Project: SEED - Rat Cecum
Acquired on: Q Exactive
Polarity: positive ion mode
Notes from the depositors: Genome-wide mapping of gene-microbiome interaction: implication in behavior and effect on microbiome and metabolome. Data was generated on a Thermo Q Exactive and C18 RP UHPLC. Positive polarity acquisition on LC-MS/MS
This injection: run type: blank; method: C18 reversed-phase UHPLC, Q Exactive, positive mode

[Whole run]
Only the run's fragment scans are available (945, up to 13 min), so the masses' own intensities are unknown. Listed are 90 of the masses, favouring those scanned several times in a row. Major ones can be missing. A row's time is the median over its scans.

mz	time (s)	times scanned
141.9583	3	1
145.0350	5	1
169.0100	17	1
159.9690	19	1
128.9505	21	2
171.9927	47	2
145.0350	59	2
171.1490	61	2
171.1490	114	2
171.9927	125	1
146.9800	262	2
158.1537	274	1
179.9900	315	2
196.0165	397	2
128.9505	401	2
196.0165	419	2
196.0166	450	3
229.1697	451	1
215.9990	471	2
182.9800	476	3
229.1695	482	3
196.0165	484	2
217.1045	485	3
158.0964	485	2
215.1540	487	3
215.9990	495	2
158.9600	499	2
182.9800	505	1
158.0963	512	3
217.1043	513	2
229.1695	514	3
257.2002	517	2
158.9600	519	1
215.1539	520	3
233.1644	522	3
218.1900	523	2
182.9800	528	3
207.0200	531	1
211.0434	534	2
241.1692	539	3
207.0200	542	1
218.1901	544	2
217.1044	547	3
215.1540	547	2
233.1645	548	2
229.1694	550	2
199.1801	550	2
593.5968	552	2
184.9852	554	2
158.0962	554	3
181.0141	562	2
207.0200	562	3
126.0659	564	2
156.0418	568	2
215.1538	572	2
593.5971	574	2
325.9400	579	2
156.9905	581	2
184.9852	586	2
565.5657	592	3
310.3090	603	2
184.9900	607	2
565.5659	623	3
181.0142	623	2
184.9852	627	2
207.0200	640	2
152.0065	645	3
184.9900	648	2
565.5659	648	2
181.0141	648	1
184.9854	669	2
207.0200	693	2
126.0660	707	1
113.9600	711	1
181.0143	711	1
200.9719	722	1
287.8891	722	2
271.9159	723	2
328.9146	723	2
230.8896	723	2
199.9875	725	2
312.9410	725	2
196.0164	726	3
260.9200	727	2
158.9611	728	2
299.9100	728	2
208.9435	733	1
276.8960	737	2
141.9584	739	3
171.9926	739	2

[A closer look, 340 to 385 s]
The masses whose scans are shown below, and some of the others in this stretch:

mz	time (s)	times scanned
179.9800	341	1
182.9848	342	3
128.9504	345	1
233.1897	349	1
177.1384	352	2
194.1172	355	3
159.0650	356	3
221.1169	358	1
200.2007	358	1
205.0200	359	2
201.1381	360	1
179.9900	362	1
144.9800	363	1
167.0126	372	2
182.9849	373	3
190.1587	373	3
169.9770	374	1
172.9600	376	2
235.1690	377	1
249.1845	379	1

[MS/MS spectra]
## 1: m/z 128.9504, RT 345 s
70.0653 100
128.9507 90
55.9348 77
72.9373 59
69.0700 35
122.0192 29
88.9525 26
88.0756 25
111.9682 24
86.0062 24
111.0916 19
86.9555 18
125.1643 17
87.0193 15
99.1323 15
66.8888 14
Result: Reads as iron adduct ion (FeC2H3NO2+). This scan alone may not settle the call.

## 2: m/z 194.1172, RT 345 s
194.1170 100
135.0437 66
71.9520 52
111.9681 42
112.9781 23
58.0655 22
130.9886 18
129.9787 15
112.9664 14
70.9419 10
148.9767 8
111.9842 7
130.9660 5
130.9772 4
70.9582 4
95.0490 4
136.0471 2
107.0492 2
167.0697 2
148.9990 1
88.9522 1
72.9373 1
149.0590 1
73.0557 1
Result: Likely formula C11H16NO2 ([M]+, ion C11H16NO2+).

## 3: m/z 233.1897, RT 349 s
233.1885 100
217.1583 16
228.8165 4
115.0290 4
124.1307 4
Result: Likely formula C16H24O ([M+H]+, ion C16H25O+).
Ranked candidates for C16H24O [M+H]+: 1-(2,6,6-Trimethyl-2-cyclohexen-1-yl)-1,6-heptadien-3-one, C=CCCC(=O)C=CC1C(C)=CCCC1(C)C 0.32 | 5,5,9,10-tetramethyltricyclo[4.3.3.01,6]dodec-8-en-7-one, CC1=CC(=O)C23CCC(C)C12CCCC3(C)C 0.03 | something else 0.65
Fragment ions: 233.1885 precursor | 217.1583 C15H21O+ (CH4 lost)

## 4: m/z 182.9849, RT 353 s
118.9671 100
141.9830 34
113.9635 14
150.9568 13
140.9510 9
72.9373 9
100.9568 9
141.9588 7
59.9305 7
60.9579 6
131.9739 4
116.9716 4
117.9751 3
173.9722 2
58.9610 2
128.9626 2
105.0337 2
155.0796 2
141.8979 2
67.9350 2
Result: Likely inorganic or metal-containing ion.

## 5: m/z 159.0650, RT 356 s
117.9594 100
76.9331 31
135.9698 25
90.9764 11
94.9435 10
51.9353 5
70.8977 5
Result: Likely inorganic or metal-containing ion.

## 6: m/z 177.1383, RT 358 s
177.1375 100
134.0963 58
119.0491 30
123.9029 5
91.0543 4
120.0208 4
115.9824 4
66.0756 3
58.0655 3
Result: Likely formula C11H16N2 ([M+H]+, ion C11H17N2+).
Ranked candidates for C11H16N2 [M+H]+: 1-(3-Methylphenyl)piperazine, Cc1cccc(N2CCNCC2)c1 0.20 | 1-(4-methylphenyl)piperazine, Cc1ccc(N2CCNCC2)cc1 0.05 | Ortho-Methylphenylpiperazine, Cc1ccccc1N1CCNCC1 0.03 | 1-methyl-3-phenylpiperazine, CN1CCNC(c2ccccc2)C1 0.03 | something else 0.69
Fragment ions: 177.1375 precursor | 134.0963 C9H12N+ (C2H5N lost) | 91.0543 C7H7+ (C4H10N2 lost) | 58.0655 C3H8N+ (C8H9N lost)

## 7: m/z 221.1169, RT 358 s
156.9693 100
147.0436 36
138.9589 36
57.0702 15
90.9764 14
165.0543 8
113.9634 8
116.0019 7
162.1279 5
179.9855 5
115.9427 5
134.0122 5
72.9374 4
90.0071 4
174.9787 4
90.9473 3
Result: Likely formula C13H16O3 ([M+H]+, ion C13H17O3+). Some main peaks are unassigned, so the spectrum may be mixed.

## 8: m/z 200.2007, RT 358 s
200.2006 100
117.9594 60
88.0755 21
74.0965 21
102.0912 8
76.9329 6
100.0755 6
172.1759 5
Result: Likely formula C12H25NO ([M+H]+, ion C12H26NO+).

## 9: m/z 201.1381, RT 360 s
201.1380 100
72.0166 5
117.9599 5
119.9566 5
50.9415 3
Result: Best ion formula, uncertain: C13H17N2+. This scan alone may not settle the call.

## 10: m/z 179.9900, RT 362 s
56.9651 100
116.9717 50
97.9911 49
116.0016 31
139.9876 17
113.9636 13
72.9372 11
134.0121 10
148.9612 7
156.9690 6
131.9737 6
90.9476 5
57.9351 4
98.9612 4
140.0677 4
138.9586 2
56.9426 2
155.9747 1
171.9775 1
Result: Likely inorganic or metal-containing ion.

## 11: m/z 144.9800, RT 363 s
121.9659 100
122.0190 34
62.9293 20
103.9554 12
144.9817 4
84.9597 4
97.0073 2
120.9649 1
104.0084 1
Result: Likely inorganic or metal-containing ion.

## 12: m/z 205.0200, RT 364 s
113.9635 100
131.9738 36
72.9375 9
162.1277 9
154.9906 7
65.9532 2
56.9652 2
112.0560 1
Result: Likely inorganic or metal-containing ion.

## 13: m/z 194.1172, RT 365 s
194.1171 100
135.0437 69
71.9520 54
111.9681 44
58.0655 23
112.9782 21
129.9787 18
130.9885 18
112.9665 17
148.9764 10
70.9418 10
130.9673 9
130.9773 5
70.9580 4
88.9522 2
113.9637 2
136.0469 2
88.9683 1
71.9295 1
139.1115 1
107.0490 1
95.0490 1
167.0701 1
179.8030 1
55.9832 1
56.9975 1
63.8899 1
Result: Likely formula C11H16NO2 ([M]+, ion C11H16NO2+).

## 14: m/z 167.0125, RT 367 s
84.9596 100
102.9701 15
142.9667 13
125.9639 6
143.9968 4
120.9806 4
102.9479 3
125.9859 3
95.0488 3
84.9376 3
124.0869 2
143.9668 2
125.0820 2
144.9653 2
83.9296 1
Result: Likely inorganic or metal-containing ion.

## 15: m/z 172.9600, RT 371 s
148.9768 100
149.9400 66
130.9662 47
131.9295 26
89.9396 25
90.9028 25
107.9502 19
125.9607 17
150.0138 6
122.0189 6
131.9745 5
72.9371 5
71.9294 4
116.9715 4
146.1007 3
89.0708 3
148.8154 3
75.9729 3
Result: Likely inorganic or metal-containing ion.

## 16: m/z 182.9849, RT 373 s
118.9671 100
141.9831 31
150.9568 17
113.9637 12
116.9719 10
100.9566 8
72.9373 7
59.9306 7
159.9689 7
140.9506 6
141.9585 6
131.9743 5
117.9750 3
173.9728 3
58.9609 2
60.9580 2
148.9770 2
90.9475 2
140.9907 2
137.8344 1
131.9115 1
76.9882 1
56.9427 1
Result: Likely inorganic or metal-containing ion.

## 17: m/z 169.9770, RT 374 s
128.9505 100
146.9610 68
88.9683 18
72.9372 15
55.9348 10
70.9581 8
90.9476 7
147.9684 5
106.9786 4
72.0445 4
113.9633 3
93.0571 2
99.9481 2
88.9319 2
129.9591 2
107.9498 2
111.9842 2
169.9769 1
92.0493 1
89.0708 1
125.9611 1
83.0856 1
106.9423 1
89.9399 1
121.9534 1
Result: Likely inorganic or metal-containing ion.

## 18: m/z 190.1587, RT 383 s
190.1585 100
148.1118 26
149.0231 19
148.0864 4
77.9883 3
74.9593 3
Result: Composition C13H20N+; not identified further.

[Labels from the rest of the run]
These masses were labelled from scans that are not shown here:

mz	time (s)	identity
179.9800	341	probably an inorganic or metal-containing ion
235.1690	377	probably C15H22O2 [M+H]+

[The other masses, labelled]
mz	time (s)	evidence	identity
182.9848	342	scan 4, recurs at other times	probably an inorganic or metal-containing ion (perhaps background, or a peak's tail)
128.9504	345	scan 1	probably an iron adduct ion
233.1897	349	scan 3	probably C16H24O [M+H]+
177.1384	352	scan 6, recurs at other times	probably C11H16N2 [M+H]+ (perhaps background, or a peak's tail)
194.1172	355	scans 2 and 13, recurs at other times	probably C11H16NO2 [M]+ (perhaps background, or a peak's tail)
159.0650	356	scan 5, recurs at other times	probably an inorganic or metal-containing ion (perhaps background, or a peak's tail)
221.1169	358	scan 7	probably C13H16O3 [M+H]+ (the spectrum may be mixed)
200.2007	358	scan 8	probably C12H25NO [M+H]+
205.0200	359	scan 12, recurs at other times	probably an inorganic or metal-containing ion (perhaps background, or a peak's tail)
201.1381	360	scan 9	tentatively C13H17N2+
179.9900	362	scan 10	probably an inorganic or metal-containing ion
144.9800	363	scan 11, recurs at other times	probably an inorganic or metal-containing ion (perhaps background, or a peak's tail)
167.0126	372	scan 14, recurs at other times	probably an inorganic or metal-containing ion (perhaps background, or a peak's tail)
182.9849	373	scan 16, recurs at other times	probably an inorganic or metal-containing ion (perhaps background, or a peak's tail)
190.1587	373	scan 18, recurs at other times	probably C13H20N+ (perhaps background, or a peak's tail)
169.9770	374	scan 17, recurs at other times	probably an inorganic or metal-containing ion (perhaps background, or a peak's tail)
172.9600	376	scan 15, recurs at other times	probably an inorganic or metal-containing ion (perhaps background, or a peak's tail)
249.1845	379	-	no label